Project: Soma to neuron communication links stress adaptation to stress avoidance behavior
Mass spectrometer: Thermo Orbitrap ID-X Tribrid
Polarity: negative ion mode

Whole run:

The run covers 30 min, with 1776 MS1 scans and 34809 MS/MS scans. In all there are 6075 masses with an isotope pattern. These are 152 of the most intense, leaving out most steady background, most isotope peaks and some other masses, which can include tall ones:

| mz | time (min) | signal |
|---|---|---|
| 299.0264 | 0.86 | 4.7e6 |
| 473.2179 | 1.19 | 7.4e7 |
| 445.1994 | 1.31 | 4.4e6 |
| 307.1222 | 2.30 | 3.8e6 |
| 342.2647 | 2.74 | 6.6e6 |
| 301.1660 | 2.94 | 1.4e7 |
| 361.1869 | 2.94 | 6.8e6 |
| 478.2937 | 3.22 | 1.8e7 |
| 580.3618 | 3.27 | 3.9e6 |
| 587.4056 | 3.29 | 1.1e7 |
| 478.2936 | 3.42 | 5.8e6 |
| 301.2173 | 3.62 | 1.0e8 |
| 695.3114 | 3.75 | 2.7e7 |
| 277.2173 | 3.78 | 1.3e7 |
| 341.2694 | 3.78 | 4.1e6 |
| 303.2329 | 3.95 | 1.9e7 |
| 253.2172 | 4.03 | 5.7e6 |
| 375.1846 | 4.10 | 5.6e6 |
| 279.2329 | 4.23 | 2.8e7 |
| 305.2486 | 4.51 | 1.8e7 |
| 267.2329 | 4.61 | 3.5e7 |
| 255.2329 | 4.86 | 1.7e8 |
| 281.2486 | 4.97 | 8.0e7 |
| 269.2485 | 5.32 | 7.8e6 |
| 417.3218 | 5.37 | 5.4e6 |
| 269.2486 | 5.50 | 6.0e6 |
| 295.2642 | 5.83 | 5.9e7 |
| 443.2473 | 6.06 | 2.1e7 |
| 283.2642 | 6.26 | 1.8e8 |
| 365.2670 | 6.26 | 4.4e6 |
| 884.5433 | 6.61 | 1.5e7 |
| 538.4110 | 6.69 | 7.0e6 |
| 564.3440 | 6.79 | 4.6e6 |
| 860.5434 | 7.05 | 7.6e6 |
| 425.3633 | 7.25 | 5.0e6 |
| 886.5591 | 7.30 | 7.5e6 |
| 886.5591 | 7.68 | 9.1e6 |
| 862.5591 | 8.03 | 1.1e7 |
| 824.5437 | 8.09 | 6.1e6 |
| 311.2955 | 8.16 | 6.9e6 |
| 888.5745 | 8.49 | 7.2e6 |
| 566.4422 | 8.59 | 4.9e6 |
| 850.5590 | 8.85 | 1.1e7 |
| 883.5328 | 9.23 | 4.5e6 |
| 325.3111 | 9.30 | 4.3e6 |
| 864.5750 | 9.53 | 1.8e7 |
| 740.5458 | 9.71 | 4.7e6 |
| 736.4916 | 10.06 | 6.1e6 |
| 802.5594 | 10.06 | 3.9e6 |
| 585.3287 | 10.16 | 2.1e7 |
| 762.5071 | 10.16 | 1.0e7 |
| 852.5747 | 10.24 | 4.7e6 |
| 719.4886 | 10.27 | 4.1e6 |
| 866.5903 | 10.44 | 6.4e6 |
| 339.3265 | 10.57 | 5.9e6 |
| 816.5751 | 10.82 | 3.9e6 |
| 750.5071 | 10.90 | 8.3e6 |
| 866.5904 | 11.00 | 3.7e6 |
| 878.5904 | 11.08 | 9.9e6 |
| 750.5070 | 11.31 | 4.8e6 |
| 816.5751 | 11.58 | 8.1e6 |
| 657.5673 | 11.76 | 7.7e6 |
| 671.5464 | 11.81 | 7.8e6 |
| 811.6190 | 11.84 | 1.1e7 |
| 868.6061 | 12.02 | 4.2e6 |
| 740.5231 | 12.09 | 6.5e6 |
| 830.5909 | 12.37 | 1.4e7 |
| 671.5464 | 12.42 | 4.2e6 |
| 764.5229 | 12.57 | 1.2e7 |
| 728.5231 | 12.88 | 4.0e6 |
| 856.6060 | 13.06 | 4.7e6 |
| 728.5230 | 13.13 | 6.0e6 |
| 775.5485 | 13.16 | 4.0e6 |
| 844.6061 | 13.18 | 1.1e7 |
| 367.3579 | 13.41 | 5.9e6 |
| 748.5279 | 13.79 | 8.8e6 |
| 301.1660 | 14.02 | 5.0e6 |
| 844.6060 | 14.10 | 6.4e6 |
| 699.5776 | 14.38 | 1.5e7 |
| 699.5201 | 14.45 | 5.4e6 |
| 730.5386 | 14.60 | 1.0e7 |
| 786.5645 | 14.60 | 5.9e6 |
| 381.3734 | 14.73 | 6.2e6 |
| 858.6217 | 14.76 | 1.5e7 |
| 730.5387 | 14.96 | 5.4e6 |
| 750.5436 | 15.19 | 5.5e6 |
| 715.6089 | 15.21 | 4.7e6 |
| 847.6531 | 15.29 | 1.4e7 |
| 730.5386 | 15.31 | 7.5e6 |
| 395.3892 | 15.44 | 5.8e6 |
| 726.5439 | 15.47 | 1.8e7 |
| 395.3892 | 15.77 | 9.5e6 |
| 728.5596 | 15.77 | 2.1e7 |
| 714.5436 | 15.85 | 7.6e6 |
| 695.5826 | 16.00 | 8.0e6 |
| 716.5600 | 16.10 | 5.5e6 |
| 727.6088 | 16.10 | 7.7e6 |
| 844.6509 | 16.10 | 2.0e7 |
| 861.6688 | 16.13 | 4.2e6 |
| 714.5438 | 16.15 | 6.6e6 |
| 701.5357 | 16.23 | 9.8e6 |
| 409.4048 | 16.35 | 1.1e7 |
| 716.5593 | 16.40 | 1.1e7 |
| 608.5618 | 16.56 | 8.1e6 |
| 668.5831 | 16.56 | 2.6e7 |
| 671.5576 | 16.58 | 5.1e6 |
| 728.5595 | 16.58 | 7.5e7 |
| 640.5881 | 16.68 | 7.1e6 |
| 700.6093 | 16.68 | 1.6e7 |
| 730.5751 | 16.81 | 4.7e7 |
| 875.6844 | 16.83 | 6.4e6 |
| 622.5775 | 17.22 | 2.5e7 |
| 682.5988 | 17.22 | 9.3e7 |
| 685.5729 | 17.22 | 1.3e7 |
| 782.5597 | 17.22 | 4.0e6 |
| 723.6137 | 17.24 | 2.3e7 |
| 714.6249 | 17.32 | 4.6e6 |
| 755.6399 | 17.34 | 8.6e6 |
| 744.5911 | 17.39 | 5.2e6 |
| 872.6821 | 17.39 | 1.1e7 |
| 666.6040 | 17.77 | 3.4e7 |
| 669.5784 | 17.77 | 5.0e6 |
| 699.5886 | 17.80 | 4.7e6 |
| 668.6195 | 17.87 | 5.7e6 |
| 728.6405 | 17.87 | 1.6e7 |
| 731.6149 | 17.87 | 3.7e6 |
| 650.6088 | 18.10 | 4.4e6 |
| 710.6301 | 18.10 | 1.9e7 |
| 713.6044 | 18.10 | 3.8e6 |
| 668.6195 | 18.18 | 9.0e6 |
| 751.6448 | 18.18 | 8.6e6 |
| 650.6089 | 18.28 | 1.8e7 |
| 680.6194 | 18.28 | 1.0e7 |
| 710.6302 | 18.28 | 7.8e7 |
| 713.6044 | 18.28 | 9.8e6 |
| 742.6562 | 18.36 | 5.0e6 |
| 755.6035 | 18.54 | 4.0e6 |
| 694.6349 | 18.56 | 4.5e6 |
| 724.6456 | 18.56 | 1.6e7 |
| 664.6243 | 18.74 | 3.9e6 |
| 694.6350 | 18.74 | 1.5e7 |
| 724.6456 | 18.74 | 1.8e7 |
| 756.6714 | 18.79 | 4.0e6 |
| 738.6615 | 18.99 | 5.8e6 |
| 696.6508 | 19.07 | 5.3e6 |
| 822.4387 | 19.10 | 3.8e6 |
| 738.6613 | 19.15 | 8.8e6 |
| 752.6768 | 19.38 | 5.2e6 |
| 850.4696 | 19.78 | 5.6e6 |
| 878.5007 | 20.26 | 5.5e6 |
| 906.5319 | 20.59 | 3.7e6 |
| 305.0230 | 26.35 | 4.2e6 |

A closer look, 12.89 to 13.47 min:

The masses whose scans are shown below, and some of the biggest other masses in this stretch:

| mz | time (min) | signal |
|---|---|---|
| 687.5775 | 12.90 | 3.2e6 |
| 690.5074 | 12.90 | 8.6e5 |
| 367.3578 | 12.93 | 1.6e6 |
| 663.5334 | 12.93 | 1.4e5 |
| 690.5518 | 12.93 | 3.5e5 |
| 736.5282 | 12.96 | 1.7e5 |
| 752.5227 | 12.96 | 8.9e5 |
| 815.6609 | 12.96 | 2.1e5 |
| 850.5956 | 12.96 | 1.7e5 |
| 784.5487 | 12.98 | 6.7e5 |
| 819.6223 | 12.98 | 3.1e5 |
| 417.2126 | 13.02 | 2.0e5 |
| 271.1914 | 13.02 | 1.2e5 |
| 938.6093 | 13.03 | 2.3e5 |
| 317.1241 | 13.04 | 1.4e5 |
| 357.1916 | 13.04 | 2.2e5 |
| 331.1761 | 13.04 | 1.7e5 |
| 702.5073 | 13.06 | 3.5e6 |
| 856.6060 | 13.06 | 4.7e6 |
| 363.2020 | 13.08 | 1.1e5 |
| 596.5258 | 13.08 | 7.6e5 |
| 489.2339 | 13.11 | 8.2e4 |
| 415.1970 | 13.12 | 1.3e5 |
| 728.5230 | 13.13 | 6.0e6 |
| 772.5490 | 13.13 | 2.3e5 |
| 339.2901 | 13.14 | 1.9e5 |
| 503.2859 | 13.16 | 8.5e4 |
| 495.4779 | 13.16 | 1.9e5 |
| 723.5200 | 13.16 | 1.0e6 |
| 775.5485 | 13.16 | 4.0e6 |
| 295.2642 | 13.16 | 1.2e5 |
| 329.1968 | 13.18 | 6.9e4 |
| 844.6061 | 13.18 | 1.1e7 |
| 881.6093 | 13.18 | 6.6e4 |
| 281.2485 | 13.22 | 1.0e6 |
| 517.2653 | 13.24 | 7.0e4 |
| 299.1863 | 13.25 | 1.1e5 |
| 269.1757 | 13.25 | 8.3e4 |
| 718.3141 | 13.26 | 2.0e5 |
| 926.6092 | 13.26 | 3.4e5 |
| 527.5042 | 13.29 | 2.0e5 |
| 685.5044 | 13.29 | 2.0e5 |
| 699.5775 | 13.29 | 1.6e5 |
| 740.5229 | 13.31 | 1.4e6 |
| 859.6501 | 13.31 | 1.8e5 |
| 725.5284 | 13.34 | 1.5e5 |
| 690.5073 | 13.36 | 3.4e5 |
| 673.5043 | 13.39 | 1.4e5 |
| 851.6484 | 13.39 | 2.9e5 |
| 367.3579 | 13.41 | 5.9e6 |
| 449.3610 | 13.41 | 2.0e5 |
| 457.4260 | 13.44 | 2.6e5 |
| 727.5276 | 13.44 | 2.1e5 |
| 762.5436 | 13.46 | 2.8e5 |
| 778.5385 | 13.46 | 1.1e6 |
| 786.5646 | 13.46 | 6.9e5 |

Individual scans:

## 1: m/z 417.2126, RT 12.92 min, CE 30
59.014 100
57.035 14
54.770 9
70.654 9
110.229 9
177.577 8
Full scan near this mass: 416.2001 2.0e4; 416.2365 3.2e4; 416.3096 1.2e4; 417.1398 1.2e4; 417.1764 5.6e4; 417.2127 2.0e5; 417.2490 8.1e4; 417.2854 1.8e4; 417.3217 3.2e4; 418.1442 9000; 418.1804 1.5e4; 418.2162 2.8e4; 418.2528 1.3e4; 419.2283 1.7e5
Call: Ion formula probably C20H33O9-. Confidence 0.62.
Annotated peaks: m/z 57.035 C3H5O-; m/z 59.014 C2H3O2-

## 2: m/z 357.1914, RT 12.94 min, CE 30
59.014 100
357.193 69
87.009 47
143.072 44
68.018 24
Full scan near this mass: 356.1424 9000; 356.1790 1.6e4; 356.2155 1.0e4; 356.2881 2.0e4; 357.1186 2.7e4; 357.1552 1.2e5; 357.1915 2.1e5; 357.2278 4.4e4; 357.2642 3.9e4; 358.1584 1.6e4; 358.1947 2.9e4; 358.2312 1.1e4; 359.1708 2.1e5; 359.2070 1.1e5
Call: Ion formula C18H29O7-; adduct and structure open. Confidence 0.94.
Annotated peaks: m/z 59.014 C2H3O2-; m/z 87.009 C3H3O3-; m/z 143.072 C7H11O3-; m/z 357.193 C18H29O7- (precursor)

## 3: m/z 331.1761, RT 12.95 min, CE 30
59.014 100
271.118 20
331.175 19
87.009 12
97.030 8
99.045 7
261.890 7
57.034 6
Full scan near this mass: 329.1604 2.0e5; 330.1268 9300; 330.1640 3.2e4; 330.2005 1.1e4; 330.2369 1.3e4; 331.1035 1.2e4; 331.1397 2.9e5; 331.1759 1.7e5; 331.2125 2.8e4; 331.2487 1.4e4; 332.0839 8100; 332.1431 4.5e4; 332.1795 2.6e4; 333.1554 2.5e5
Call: Ion formula C16H27O7-; adduct and structure open. Confidence 0.98.
Annotated peaks: m/z 57.034 C3H5O-; m/z 59.014 C2H3O2-; m/z 87.009 C3H3O3-; m/z 97.030 C5H5O2-; m/z 99.045 C5H7O2-; m/z 271.118 C13H19O6- (loss of C3H8O); m/z 331.175 C16H27O7- (precursor)

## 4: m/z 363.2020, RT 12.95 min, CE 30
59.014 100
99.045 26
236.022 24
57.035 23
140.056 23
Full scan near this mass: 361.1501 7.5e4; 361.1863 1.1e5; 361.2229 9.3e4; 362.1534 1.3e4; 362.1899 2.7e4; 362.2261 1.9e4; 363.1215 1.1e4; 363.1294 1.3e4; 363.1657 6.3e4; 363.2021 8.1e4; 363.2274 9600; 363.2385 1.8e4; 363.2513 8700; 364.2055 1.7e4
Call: Ion formula C17H31O8-; adduct and structure open. Confidence 0.91.
Annotated peaks: m/z 57.035 C3H5O-; m/z 59.014 C2H3O2-; m/z 99.045 C5H7O2-

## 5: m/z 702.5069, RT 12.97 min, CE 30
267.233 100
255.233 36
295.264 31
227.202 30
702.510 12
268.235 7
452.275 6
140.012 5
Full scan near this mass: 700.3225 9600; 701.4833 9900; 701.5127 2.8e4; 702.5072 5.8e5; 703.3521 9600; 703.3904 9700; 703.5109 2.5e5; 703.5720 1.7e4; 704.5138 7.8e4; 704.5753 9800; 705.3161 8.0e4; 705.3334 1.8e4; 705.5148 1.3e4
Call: [M-H]- of PE 33:1, C38H74NO8P (rule-based lipid annotation). Only the total of carbons and double bonds is known.
Annotated peaks: m/z 140.012 C2H7NO4P-; m/z 227.202 C14H27O2-; m/z 255.233 C16H31O2-; m/z 267.233 C17H31O2-; m/z 295.264 C19H35O2-; m/z 702.510 C38H73NO8P- (precursor)

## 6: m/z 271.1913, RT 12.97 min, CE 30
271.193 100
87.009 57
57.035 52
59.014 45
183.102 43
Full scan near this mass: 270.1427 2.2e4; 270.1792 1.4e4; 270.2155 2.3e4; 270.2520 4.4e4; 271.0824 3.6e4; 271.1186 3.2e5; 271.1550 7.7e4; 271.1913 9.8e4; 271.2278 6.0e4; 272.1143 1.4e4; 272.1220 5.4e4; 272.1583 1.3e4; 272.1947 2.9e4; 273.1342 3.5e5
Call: Ion formula C15H27O4-; adduct and structure open. Confidence 0.97.
Annotated peaks: m/z 57.035 C3H5O-; m/z 59.014 C2H3O2-; m/z 87.009 C3H3O3- (loss of C12H24O); m/z 183.102 C10H15O3- (loss of C5H12O); m/z 271.193 C15H27O4- (precursor)

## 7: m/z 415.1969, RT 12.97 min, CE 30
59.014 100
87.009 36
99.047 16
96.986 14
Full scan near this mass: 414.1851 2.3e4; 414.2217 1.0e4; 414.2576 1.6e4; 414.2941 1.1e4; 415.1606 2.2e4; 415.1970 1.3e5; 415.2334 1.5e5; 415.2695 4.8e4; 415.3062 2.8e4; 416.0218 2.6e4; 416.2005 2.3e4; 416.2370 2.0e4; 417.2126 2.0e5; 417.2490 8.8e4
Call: Ion formula probably C20H31O9-. Confidence 0.90. The spectrum may be mixed.
Annotated peaks: m/z 59.014 C2H3O2-; m/z 87.009 C3H3O3-

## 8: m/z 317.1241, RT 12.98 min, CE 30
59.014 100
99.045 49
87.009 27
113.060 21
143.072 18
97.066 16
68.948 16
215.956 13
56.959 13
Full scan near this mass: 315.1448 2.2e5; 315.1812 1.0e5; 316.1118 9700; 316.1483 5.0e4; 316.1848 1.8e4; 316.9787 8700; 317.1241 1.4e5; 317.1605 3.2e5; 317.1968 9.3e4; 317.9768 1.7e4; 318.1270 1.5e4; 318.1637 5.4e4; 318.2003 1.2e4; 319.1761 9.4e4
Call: Ion formula C14H21O8-; adduct and structure open. A better scan would help confirm this. Confidence 0.96. The spectrum may be mixed.
Annotated peaks: m/z 59.014 C2H3O2-; m/z 87.009 C3H3O3-; m/z 97.066 C6H9O-; m/z 99.045 C5H7O2-; m/z 113.060 C6H9O2-; m/z 143.072 C7H11O3- (loss of C7H10O5)

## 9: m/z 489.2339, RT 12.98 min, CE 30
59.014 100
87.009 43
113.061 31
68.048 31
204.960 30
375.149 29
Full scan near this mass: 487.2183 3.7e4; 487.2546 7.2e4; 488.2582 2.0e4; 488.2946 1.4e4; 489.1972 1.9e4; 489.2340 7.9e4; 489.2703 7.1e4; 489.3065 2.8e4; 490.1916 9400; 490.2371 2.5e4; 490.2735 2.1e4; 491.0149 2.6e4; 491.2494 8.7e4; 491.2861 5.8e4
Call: Ion formula probably C23H37O11-. A better scan would help confirm this. Confidence 0.72. The spectrum may be mixed.
Annotated peaks: m/z 59.014 C2H3O2-; m/z 87.009 C3H3O3-; m/z 113.061 C6H9O2-

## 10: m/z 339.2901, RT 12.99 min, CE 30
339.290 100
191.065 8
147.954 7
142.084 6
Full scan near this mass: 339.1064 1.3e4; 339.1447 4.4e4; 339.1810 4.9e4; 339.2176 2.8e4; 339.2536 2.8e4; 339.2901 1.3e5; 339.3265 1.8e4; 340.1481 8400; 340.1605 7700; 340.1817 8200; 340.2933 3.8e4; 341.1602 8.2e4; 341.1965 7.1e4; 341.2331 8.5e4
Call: Ion formula probably C21H39O3-. The spectrum may be mixed.

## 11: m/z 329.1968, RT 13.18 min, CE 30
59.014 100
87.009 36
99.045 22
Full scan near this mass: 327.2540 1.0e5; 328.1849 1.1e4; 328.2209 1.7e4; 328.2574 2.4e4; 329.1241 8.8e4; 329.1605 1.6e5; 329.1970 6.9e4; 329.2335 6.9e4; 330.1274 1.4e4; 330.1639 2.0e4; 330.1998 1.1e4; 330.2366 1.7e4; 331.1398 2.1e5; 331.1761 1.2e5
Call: Ion formula probably C17H29O6-. Confidence 0.68. The spectrum may be mixed.
Annotated peaks: m/z 59.014 C2H3O2-; m/z 87.009 C3H3O3-; m/z 99.045 C5H7O2-

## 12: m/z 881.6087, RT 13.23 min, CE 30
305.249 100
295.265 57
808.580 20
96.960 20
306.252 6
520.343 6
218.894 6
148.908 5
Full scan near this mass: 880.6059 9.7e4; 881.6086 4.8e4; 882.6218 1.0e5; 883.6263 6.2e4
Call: Ion formula probably C49H87NO10P-.

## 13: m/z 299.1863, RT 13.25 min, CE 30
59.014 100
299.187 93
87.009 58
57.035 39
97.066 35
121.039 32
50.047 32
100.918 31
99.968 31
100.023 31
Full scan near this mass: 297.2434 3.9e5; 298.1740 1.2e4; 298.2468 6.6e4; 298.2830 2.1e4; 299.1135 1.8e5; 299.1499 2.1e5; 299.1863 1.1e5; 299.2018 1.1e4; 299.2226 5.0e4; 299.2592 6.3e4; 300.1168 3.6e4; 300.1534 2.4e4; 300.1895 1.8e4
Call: Ion formula C16H27O5-; adduct and structure open. A better scan would help confirm this. Confidence 0.91. The spectrum may be mixed.
Annotated peaks: m/z 57.035 C3H5O-; m/z 59.014 C2H3O2-; m/z 87.009 C3H3O3-; m/z 97.066 C6H9O-; m/z 299.187 C16H27O5- (precursor)

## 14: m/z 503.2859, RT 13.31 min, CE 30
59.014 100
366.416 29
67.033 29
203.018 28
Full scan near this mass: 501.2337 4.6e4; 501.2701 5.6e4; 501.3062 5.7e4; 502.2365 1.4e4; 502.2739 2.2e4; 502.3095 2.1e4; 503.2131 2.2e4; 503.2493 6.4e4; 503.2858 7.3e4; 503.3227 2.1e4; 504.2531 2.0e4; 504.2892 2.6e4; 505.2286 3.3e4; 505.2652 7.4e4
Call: Ion formula C25H43O10-; adduct and structure open. This ion alone may not settle the call. Confidence 0.92.
Annotated peaks: m/z 59.014 C2H3O2-

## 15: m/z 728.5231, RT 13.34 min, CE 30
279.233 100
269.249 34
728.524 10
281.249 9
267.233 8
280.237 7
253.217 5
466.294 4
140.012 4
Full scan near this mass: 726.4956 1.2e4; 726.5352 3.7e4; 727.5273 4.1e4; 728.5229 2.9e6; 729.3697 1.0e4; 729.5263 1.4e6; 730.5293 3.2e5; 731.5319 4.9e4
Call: Fragments are those of a phosphatidylethanolamine. Mass fits PE 17:0_18:2, C40H76NO8P, as [M-H]-.
Annotated peaks: m/z 140.012 C2H7NO4P-; m/z 253.217 C16H29O2-; m/z 267.233 C17H31O2-; m/z 269.249 C17H33O2-; m/z 279.233 C18H31O2-; m/z 281.249 C18H33O2-; m/z 466.294 C22H45NO7P-; m/z 728.524 C40H75NO8P- (precursor)

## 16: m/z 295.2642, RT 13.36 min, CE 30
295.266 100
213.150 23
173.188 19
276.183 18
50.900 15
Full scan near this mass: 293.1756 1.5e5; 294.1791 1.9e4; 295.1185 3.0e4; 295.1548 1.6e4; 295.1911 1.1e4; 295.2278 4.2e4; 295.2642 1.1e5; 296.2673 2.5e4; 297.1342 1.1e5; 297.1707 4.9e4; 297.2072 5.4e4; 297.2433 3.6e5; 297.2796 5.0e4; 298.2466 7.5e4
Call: Ion formula C19H35O2-; adduct and structure open. A better scan would help confirm this.

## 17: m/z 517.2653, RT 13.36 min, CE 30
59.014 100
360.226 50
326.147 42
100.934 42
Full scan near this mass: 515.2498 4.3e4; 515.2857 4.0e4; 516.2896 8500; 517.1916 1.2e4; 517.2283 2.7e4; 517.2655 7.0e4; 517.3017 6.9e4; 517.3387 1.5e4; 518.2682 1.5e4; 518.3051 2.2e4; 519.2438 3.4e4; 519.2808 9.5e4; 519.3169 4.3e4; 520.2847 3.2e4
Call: Ion formula probably C25H41O11-. This ion alone may not settle the call. The spectrum may be mixed.

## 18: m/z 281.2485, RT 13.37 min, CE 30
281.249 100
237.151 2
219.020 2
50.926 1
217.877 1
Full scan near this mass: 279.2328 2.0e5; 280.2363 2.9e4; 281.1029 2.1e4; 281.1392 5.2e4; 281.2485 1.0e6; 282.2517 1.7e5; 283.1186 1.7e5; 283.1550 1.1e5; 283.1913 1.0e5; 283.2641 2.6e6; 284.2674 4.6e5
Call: Ion formula probably C18H33O2-. A better scan would help confirm this.

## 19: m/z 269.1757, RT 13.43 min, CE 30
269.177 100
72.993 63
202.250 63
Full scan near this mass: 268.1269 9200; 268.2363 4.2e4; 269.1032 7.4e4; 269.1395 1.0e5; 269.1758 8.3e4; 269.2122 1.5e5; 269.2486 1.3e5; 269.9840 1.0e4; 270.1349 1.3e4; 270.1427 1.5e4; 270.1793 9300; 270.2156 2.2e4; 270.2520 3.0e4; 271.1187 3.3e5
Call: Ion formula probably C15H25O4-. A better scan would help confirm this. Confidence 0.88. The spectrum may be mixed.
Annotated peaks: m/z 72.993 C2HO3- (loss of C13H24O); m/z 269.177 C15H25O4- (precursor)

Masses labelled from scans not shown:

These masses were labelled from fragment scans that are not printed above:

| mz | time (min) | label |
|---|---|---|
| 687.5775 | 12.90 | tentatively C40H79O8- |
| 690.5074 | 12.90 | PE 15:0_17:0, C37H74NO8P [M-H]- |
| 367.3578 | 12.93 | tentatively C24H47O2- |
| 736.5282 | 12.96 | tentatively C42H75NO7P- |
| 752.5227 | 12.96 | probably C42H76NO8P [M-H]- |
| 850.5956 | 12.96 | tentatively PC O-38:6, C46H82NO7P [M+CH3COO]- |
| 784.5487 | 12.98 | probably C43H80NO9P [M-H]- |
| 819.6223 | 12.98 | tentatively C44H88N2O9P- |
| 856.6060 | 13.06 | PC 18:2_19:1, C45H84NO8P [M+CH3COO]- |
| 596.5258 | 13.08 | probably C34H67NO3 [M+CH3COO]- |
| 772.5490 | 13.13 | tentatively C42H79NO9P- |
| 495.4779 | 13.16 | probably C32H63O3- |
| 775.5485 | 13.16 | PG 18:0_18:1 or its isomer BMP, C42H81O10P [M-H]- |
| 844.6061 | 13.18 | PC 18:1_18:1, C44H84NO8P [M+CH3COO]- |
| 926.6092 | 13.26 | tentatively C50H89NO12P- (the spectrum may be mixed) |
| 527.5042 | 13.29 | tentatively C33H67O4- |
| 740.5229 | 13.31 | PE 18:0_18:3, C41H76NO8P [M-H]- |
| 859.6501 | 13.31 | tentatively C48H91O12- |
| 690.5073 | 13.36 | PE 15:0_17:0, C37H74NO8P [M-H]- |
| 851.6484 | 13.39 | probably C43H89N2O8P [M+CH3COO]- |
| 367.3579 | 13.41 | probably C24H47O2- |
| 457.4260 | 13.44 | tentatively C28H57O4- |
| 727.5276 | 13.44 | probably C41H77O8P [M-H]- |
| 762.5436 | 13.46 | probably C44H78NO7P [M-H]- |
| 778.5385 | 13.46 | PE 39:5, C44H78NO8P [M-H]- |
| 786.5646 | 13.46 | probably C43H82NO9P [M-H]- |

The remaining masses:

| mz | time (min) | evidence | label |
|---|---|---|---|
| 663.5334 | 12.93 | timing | probably [M+Cl]- of the molecule that gives 687.5775 (tentatively C38H76O6) |
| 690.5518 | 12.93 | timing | probably [M+NO3]- of the molecule that gives 687.5775 (tentatively C38H76O6) |
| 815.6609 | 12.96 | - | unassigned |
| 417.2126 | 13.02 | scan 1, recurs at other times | tentatively C20H33O9- (perhaps background, or a peak's tail) |
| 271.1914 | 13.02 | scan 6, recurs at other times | C15H27O4- (perhaps background, or a peak's tail) |
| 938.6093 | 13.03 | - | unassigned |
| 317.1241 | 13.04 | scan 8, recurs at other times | probably C14H21O8- (the spectrum may be mixed) (perhaps background, or a peak's tail) |
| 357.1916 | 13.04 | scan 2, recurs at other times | C18H29O7- (perhaps background, or a peak's tail) |
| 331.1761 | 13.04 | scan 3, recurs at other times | C16H27O7- (perhaps background, or a peak's tail) |
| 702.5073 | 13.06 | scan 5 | PE 33:1, C38H74NO8P [M-H]- |
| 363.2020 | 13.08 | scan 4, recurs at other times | C17H31O8- (perhaps background, or a peak's tail) |
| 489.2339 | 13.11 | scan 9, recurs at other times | tentatively C23H37O11- (the spectrum may be mixed) (perhaps background, or a peak's tail) |
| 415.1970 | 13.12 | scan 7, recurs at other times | tentatively C20H31O9- (the spectrum may be mixed) (perhaps background, or a peak's tail) |
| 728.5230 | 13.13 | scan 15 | PE 17:0_18:2, C40H76NO8P [M-H]- |
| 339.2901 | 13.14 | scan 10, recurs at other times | tentatively C21H39O3- (the spectrum may be mixed) (perhaps background, or a peak's tail) |
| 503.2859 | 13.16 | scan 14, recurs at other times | probably C25H43O10- (perhaps background, or a peak's tail) |
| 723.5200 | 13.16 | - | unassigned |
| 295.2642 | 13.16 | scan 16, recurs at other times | probably C19H35O2- (perhaps background, or a peak's tail) |
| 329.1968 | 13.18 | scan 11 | tentatively C17H29O6- (the spectrum may be mixed) |
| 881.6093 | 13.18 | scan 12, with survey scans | probably an isotope peak of 880.6059 |
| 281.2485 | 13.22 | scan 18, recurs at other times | tentatively C18H33O2- (perhaps background, or a peak's tail) |
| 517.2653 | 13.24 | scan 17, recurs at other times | tentatively C25H41O11- (the spectrum may be mixed) (perhaps background, or a peak's tail) |
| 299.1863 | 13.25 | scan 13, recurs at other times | probably C16H27O5- (the spectrum may be mixed) (perhaps background, or a peak's tail) |
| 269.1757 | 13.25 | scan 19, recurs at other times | tentatively C15H25O4- (the spectrum may be mixed) (perhaps background, or a peak's tail) |
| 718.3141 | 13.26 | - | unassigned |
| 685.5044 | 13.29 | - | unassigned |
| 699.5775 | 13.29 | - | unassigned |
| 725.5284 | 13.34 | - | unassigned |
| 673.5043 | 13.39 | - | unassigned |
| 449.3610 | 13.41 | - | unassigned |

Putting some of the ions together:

- At 12.90 min, 3 masses probably come from one molecule, C38H76O6: 687.5775 [M+CH3COO]-, 663.5334 [M+Cl]- and 690.5518 [M+NO3]-.